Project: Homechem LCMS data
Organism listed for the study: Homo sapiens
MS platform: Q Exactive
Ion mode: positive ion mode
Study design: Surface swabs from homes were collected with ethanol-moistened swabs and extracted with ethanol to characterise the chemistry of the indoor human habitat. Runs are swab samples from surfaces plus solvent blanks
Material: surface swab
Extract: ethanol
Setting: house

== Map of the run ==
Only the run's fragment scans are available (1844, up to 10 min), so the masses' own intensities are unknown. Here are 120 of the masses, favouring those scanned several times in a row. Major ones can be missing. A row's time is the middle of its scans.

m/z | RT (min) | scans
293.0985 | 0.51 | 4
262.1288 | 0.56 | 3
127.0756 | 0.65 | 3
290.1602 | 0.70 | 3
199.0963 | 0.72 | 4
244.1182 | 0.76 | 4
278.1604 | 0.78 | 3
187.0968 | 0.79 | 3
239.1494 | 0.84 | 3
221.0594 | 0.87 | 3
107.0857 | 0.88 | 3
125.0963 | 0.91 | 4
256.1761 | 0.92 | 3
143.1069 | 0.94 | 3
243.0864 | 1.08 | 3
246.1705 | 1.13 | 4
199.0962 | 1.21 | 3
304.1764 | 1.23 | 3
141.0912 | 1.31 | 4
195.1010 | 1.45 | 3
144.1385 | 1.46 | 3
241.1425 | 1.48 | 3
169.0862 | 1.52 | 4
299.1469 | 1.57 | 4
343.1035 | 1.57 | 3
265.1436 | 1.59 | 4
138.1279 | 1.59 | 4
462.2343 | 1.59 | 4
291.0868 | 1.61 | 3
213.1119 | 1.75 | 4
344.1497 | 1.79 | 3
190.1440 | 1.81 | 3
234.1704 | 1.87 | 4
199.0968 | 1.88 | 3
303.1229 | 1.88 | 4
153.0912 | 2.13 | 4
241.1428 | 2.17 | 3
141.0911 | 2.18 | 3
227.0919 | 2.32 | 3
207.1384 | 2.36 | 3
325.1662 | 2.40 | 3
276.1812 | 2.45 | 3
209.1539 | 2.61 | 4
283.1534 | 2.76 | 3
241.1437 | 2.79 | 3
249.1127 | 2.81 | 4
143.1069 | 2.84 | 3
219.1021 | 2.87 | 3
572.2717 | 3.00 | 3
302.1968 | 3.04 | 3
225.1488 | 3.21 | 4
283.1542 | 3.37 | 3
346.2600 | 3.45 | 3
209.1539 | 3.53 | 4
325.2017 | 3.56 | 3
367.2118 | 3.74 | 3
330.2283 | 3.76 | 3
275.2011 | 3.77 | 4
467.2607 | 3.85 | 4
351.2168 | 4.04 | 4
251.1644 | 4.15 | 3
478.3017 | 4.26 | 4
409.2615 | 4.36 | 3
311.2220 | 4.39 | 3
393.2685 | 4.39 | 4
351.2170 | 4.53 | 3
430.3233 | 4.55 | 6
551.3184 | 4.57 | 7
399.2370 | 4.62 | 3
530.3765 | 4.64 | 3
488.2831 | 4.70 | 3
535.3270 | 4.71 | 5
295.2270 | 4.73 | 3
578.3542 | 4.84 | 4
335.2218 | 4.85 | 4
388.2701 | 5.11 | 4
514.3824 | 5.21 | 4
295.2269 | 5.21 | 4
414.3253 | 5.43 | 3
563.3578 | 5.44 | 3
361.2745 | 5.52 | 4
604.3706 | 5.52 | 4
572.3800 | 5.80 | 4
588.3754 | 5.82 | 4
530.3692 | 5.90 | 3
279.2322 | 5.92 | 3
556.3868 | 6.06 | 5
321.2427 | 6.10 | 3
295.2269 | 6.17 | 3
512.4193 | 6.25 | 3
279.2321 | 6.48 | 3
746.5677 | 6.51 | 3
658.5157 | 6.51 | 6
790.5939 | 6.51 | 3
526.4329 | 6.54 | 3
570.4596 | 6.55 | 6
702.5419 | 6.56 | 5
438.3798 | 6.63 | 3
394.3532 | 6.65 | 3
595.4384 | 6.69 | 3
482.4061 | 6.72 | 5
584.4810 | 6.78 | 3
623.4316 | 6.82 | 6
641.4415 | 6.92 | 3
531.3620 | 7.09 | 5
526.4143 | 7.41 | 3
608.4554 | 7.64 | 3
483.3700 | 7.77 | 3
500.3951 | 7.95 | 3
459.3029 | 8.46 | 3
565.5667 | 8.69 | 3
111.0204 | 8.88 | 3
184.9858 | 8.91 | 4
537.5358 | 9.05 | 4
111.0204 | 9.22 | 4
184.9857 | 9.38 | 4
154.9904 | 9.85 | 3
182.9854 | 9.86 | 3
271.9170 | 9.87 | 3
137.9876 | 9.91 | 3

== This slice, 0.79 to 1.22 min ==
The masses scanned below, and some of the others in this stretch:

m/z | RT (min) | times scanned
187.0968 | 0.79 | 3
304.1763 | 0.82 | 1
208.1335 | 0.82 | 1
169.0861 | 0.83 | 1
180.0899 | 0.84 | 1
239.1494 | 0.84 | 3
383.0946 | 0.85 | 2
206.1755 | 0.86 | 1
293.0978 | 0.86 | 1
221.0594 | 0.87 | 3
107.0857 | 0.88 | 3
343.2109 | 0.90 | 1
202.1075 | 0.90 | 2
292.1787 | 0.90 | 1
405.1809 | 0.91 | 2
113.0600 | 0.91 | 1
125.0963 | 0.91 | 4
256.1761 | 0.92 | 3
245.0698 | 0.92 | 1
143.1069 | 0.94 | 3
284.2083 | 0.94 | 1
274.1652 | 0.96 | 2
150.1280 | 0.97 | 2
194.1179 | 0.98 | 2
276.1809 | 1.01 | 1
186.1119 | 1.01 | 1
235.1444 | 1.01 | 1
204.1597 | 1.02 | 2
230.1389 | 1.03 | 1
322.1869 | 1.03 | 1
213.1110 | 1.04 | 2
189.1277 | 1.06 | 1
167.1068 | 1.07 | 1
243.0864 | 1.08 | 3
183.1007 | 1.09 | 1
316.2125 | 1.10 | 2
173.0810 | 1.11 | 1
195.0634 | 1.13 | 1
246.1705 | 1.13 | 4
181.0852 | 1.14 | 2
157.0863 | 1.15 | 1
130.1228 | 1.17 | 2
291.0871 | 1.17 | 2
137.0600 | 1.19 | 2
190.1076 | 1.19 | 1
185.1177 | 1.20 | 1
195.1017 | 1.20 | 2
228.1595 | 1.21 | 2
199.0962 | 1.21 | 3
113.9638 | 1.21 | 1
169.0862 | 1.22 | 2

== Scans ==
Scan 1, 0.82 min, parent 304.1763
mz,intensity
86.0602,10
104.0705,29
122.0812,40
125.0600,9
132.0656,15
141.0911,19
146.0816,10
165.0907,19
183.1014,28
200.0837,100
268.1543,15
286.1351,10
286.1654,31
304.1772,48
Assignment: Tentative composition C14H26NO6+.
Structure candidates for C14H25NO6 [M+H]+, most likely first: 0.20 O=C(O)CC1(CC(=O)NC(CO)(CO)CO)CCCCC1; 0.07 CC(C)CC1CC(=O)N(CC2(O)OCC(O)C(O)C2O)C1; 0.73 none of these
Peak assignments: 86.0602: C4H8NO+; 104.0705: C4H10NO2+; 122.0812: C4H12NO3+; 125.0600: C7H9O2+; 132.0656: C5H10NO3+; 141.0911: C8H13O2+; 146.0816: C6H12NO3+; 165.0907: C10H13O2+; 183.1014: C10H15O3+; 200.0837: C13H12O2+•; 268.1543: C14H22NO4+ loss of 2 H2O; 286.1654: C14H24NO5+ loss of H2O; 304.1772: C14H26NO6+ (precursor)

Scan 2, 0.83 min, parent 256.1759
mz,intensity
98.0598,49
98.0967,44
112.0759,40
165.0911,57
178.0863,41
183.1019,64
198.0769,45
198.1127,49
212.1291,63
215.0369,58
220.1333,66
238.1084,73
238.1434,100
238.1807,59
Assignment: Ion formula C10H26NO6+; adduct and structure open. A better scan would help confirm this.

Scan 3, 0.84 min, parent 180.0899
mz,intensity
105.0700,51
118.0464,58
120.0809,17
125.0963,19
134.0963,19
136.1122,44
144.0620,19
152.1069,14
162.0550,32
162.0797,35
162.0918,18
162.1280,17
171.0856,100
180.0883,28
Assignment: Precursor loses H2O to 162.0797. By mass alone: 134.0963 C9H12N+, 120.0809 C8H10N+, 105.0700 C8H9+. Often a marker: 120.0809 (phenylalanine immonium); isomers are possible.

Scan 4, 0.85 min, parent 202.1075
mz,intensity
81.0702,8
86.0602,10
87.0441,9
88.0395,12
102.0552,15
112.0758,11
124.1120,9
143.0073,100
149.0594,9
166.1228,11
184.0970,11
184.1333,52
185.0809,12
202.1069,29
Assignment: Ion formula C9H16NO4+; adduct and structure open.

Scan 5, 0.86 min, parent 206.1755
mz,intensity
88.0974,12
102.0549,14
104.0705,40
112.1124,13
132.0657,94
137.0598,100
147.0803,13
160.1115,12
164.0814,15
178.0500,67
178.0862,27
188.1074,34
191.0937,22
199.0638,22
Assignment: Tentative composition C10H24NO3+. A better scan would help confirm this.

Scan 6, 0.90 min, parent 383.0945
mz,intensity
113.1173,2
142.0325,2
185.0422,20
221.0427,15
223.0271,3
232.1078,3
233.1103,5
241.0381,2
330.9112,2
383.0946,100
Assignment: C15H20NaO10+; most likely C15H20O10 as [M+Na]+. No structure assigned.
Structure candidates for C15H20O10 [M+Na]+, most likely first: 0.08 Benzoic acid + 1O, 2MeO, O-Hex, COc1cc(C(=O)OC2OC(CO)C(O)C(O)C2O)cc(OC)c1O; 0.06 Glucosyringic acid, COc1cc(C(=O)O)cc(OC)c1OC1OC(CO)C(O)C(O)C1O; 0.05 COc1cc(C(=O)OC2OC(CO)C(O)C(O)C2O)cc(O)c1OC; 0.81 none of these
Peak assignments: 185.0422: C6H10NaO5+; 221.0427: C9H10NaO5+; 232.1078: C12H17NaO3+•; 383.0946: C15H20NaO10+ (precursor)

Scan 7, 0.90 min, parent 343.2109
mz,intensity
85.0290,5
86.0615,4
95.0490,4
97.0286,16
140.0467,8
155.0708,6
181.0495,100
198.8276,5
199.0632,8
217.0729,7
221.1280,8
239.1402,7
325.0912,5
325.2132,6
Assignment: Tentative composition C16H32NaO6+. A better scan would help confirm this.

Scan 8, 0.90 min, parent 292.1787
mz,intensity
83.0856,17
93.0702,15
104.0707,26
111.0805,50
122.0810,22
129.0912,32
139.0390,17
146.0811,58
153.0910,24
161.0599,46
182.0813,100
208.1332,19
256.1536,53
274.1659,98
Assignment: By mass alone: 129.0912 C7H13O2+, 111.0805 C7H11O+, 104.0707 C4H10NO2+, 93.0702 C7H9+, 83.0856 C6H11+.

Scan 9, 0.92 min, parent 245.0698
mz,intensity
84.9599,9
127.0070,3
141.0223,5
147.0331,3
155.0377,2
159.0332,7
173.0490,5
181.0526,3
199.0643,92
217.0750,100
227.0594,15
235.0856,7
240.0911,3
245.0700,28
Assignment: Likely metal adduct ion.

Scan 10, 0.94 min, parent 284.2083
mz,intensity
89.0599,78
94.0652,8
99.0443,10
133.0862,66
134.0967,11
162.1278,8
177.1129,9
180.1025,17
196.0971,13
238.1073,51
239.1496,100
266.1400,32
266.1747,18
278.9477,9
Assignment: C12H30NO6+; most likely C12H26O6 as [M+NH4]+. No structure assigned. Class: Organooxygen compounds.
Structure candidates for C12H26O6 [M+NH4]+, most likely first: 0.41 3,6,9,12,15-Pentaoxaheptadecan-1-ol, CCOCCOCCOCCOCCOCCO; 0.59 none of these
Peak assignments: 89.0599: C4H9O2+; 99.0443: C5H7O2+; 239.1496: C10H23O6+ loss of C2H7N

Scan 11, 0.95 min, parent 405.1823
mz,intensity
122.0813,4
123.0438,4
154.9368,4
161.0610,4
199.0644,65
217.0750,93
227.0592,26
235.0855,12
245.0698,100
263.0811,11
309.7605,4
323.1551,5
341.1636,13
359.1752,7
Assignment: Tentative formulas, best first: C21H26FN2O5+, score 0.16.

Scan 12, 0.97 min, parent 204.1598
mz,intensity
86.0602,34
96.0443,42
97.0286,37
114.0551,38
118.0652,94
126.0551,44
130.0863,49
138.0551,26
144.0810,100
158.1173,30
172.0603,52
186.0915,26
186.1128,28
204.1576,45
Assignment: Tentative composition C10H22NO3+.

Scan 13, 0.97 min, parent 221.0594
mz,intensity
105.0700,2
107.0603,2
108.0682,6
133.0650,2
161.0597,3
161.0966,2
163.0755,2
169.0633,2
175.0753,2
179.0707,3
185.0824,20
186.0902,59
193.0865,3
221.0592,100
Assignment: C10H10ClN4+; most likely C10H9ClN4 as [M+H]+. No structure assigned. A better scan would help confirm this.
Structure candidates for C10H9ClN4 [M+H]+, most likely first: 0.26 4-N-(6-chloropyridazin-3-yl)benzene-1,4-diamine, Nc1ccc(Nc2ccc(Cl)nn2)cc1; 0.04 4-N-(5-chloropyrimidin-2-yl)benzene-1,4-diamine, Nc1ccc(Nc2ncc(Cl)cn2)cc1; 0.03 Nc1ccc(Nc2nccc(Cl)n2)cc1 (in silico); 0.67 none of these
Peak assignments: 108.0682: C6H8N2+•; 185.0824: C10H9N4+ loss of HCl; 186.0902: C10H10N4+•; 221.0592: C10H10ClN4+ (precursor)

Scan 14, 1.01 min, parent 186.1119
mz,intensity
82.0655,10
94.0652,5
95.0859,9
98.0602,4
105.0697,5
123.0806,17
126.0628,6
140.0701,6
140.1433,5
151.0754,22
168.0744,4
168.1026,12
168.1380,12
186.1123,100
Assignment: Tentative composition C9H16NO3+. A better scan would help confirm this.
Peak assignments: 82.0655: C5H8N+; 94.0652: C6H8N+ loss of C3H8O3; 95.0859: C7H11+ loss of C2H5NO3; 98.0602: C5H8NO+ loss of C4H8O2; 105.0697: C8H9+; 140.0701: C7H10NO2+ loss of C2H6O; 151.0754: C9H11O2+ loss of H2O + NH3; 168.1026: C9H14NO2+ loss of H2O; 186.1123: C9H16NO3+ (precursor)

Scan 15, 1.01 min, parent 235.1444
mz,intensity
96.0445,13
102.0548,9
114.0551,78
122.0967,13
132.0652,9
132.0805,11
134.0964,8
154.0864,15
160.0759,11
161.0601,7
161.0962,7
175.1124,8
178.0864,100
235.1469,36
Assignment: Tentative composition C13H19N2O2+.
Peak assignments: 96.0445: C5H6NO+; 102.0548: C4H8NO2+; 114.0551: C5H8NO2+; 122.0967: C8H12N+; 132.0805: C9H10N+; 134.0964: C9H12N+; 154.0864: C8H12NO2+ loss of C5H7N; 160.0759: C10H10NO+ loss of C3H9NO; 161.0601: C10H9O2+ loss of C3H10N2; 161.0962: C11H13O+ loss of C2H6N2O; 175.1124: C12H15O+ loss of CH4N2O; 178.0864: C10H12NO2+ loss of C3H7N; 235.1469: C13H19N2O2+ (precursor)

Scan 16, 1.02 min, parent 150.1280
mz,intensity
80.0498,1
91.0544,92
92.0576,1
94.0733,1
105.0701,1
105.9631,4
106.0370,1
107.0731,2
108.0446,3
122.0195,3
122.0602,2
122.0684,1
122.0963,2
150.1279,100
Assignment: Ion formula C10H16N+; adduct and structure open. Class: Benzene and substituted derivatives.
Peak assignments: 91.0544: C7H7+ loss of C3H9N; 150.1279: C10H16N+ (precursor)

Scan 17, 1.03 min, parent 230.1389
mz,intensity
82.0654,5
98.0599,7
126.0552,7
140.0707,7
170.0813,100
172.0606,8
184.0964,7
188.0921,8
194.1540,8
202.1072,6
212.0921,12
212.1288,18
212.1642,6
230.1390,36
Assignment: C11H20NO4+; most likely C11H19NO4 as [M+H]+. No structure assigned.
Peak assignments: 82.0654: C5H8N+; 98.0599: C5H8NO+; 126.0552: C6H8NO2+; 140.0707: C7H10NO2+ loss of C4H10O2; 170.0813: C8H12NO3+ loss of C3H8O; 172.0606: C7H10NO4+ loss of C4H10; 184.0964: C9H14NO3+ loss of C2H6O; 188.0921: C8H14NO4+ loss of C3H6; 202.1072: C9H16NO4+ loss of C2H4; 212.1288: C11H18NO3+ loss of H2O; 230.1390: C11H20NO4+ (precursor)

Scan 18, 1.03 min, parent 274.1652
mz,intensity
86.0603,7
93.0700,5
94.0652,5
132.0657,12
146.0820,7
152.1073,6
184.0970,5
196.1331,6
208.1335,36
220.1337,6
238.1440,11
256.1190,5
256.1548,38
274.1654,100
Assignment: Ion formula C13H24NO5+; adduct and structure open.
Peak assignments: 86.0603: C4H8NO+; 93.0700: C7H9+; 94.0652: C6H8N+; 132.0657: C5H10NO3+; 146.0820: C6H12NO3+; 152.1073: C9H14NO+; 184.0970: C9H14NO3+ loss of C4H10O2; 196.1331: C11H18NO2+ loss of C2H6O3; 208.1335: C12H18NO2+; 220.1337: C13H18NO2+ loss of 3 H2O; 238.1440: C13H20NO3+ loss of 2 H2O; 256.1548: C13H22NO4+ loss of H2O; 274.1654: C13H24NO5+ (precursor)

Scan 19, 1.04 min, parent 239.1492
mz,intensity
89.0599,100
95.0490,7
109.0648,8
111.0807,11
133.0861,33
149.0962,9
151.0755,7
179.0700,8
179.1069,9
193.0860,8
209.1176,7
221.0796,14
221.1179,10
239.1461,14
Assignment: Likely pentaethylene glycol, OCCOCCOCCOCCOCCO (C10H22O6, [M+H]+).
Structure candidates for C10H22O6 [M+H]+, most likely first: 0.84 pentaethylene glycol, OCCOCCOCCOCCOCCO; 0.16 none of these
Peak assignments: 89.0599: C4H9O2+ (*CCOCCO); 95.0490: C6H7O+; 109.0648: C7H9O+; 111.0807: C7H11O+; 151.0755: C9H11O2+

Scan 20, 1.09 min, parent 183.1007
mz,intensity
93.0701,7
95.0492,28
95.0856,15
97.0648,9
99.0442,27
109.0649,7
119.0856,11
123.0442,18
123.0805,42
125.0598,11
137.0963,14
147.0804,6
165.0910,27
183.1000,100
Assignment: Precursor loses H2O to 165.0910, 2 H2O to 147.0804, CH2O2 to 137.0963, CH2O2 + H2O to 119.0856. By mass alone: 137.0963 C9H13O+, 125.0598 C7H9O2+, 123.0442 C7H7O2+, 119.0856 C9H11+, 109.0649 C7H9O+, 99.0442 C5H7O2+, 97.0648 C6H9O+, 95.0856 C7H11+, 95.0492 C6H7O+, 93.0701 C7H9+.

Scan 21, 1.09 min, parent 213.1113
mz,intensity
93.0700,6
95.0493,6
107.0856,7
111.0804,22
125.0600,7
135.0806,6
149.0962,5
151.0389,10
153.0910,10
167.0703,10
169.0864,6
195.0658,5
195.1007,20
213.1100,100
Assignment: Precursor loses H2O to 195.1007, C2H6O to 167.0703, C2H4O2 to 153.0910. By mass alone: 125.0600 C7H9O2+, 107.0856 C8H11+, 95.0493 C6H7O+, 93.0700 C7H9+.

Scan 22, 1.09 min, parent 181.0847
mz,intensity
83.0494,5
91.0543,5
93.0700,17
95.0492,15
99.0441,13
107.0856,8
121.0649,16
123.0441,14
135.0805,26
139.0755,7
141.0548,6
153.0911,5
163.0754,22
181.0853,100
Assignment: By mass alone: 141.0548 C7H9O3+, 123.0441 C7H7O2+, 121.0649 C8H9O+, 107.0856 C8H11+, 99.0441 C5H7O2+, 95.0492 C6H7O+, 93.0700 C7H9+, 91.0543 C7H7+, 83.0494 C5H7O+. Often a marker: 91.0543 (benzyl or tropylium); isomers are possible.

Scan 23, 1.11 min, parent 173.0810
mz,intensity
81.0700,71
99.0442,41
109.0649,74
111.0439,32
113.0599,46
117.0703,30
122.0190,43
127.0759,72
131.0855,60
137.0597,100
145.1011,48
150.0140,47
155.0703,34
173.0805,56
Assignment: Ion formula C8H13O4+; adduct and structure open.
Peak assignments: 81.0700: C6H9+ loss of C2H4O4; 99.0442: C5H7O2+ loss of C3H6O2; 109.0649: C7H9O+ loss of CH2O2 + H2O; 111.0439: C6H7O2+ loss of C2H6O2; 113.0599: C6H9O2+ loss of C2H4O2; 127.0759: C7H11O2+ loss of CH2O2; 137.0597: C8H9O2+ loss of 2 H2O; 155.0703: C8H11O3+ loss of H2O; 173.0805: C8H13O4+ (precursor)

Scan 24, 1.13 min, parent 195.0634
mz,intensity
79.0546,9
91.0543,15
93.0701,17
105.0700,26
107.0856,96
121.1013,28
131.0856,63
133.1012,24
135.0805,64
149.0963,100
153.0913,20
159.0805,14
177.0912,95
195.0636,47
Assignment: Tentative composition C8H12NaO4+.

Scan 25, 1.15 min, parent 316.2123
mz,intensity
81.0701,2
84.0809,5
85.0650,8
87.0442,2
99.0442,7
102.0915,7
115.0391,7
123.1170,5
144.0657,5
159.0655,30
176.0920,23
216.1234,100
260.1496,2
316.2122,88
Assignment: [M+H]+ of C16H29NO5; best candidate, uncertain: COC(=O)CCC(=O)OCCN1C(C)(C)CC(O)CC1(C)C.
Structure candidates for C16H29NO5 [M+H]+, most likely first: 0.66 COC(=O)CCC(=O)OCCN1C(C)(C)CC(O)CC1(C)C; 0.06 C=C(CC(=O)OC)OOCCN1C(C)(C)CC(O)CC1(C)C; 0.03 COC(=O)CCC(=O)OCCN1C(C)(C)CCC(O)C1(C)C; 0.25 none of these
Peak assignments: 84.0809: C5H10N+; 85.0650: C5H9O+; 99.0442: C5H7O2+; 102.0915: C5H12NO+; 115.0391: C5H7O3+; 123.1170: C9H15+; 144.0657: C6H10NO3+; 159.0655: C7H11O4+; 176.0920: C7H14NO4+; 216.1234: C10H18NO4+; 316.2122: C16H30NO5+ (precursor)

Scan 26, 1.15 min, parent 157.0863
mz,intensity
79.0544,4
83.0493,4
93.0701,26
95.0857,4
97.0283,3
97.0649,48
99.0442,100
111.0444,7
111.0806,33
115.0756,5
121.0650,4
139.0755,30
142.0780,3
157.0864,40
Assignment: Ion formula C8H13O3+; adduct and structure open. A better scan would help confirm this.
Peak assignments: 79.0544: C6H7+ loss of C2H6O3; 83.0493: C5H7O+ loss of C3H6O2; 93.0701: C7H9+ loss of CH2O2 + H2O; 97.0649: C6H9O+ loss of C2H4O2; 99.0442: C5H7O2+ loss of C3H6O; 111.0444: C6H7O2+ loss of C2H6O; 111.0806: C7H11O+ loss of CH2O2; 115.0756: C6H11O2+ loss of C2H2O; 139.0755: C8H11O2+ loss of H2O; 157.0864: C8H13O3+ (precursor)

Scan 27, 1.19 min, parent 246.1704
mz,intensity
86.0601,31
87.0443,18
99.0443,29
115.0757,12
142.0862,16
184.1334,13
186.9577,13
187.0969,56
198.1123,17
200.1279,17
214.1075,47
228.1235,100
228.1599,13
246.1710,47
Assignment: Tentative composition C12H24NO4+.
Peak assignments: 86.0601: C4H8NO+; 87.0443: C4H7O2+; 99.0443: C5H7O2+; 115.0757: C6H11O2+; 142.0862: C7H12NO2+; 184.1334: C10H18NO2+ loss of C2H6O2; 187.0969: C9H15O4+ loss of C3H9N; 198.1123: C10H16NO3+; 200.1279: C10H18NO3+ loss of C2H6O; 228.1599: C12H22NO3+ loss of H2O; 246.1710: C12H24NO4+ (precursor)

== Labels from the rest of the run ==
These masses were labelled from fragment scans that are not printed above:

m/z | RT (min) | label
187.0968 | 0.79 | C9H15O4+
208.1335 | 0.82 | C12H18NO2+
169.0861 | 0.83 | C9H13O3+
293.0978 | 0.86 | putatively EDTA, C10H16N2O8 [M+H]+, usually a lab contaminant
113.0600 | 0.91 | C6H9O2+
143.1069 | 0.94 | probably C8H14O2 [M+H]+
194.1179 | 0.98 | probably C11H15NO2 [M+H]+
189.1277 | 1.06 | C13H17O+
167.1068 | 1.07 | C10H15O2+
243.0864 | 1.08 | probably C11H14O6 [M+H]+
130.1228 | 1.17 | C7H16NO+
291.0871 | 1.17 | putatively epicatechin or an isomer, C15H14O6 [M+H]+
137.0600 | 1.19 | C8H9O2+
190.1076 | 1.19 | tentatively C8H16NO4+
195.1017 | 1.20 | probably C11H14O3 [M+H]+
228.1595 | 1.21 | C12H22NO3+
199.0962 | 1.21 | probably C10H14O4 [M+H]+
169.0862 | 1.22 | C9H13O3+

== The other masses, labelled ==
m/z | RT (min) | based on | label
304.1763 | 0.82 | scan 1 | tentatively C14H26NO6+
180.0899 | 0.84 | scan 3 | no label
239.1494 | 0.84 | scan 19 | likely pentaethylene glycol, C10H22O6 [M+H]+, usually a lab contaminant
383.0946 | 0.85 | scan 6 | probably C15H20O10 [M+Na]+
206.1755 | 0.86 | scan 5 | tentatively C10H24NO3+
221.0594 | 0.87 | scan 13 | probably C10H9ClN4 [M+H]+
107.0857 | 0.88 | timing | probably [M+H-2H2O]+ of the molecule that gives 143.1069 (C8H14O2)
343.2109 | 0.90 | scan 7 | tentatively C16H32NaO6+
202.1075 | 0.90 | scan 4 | probably C9H16NO4+
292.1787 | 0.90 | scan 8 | no label
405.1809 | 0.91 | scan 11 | no label
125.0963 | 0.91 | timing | probably [M+H-H2O]+ of the molecule that gives 143.1069 (C8H14O2)
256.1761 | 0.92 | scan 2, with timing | probably [M+NH4]+ of the molecule that gives 239.1494 (likely pentaethylene glycol), usually a lab contaminant
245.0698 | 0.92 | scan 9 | probably a metal adduct ion
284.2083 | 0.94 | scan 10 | probably C12H26O6 [M+NH4]+
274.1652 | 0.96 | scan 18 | C13H24NO5+
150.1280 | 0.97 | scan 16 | C10H16N+
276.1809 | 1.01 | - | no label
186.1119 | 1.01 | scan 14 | tentatively C9H16NO3+
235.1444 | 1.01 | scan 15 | tentatively C13H19N2O2+
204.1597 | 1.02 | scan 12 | tentatively C10H22NO3+
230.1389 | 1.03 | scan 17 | probably C11H19NO4 [M+H]+
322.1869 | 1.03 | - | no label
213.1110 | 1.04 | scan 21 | no label
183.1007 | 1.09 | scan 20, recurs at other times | no label (perhaps background, or a peak's tail)
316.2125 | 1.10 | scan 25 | tentatively COC(=O)CCC(=O)OCCN1C(C)(C)CC(O)CC1(C)C, C16H29NO5 [M+H]+, usually a lab contaminant
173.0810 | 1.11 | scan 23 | C8H13O4+
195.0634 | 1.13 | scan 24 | tentatively C8H12NaO4+
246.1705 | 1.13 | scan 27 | tentatively C12H24NO4+
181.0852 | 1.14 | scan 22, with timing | probably [M+H-H2O]+ of the molecule that gives 199.0962 (C10H14O4)
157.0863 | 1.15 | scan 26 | probably C8H13O3+
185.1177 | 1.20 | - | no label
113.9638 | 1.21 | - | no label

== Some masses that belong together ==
- At 0.84 min, 2 masses probably come from one molecule, likely pentaethylene glycol (C10H22O6), usually a lab contaminant: 239.1494 [M+H]+ and 256.1761 [M+NH4]+.
- At 0.94 min, 3 masses probably come from one molecule, C8H14O2: 143.1069 [M+H]+, 125.0963 [M+H-H2O]+ and 107.0857 [M+H-2H2O]+.
- At 1.21 min, 2 masses probably come from one molecule, C10H14O4: 199.0962 [M+H]+ and 181.0852 [M+H-H2O]+.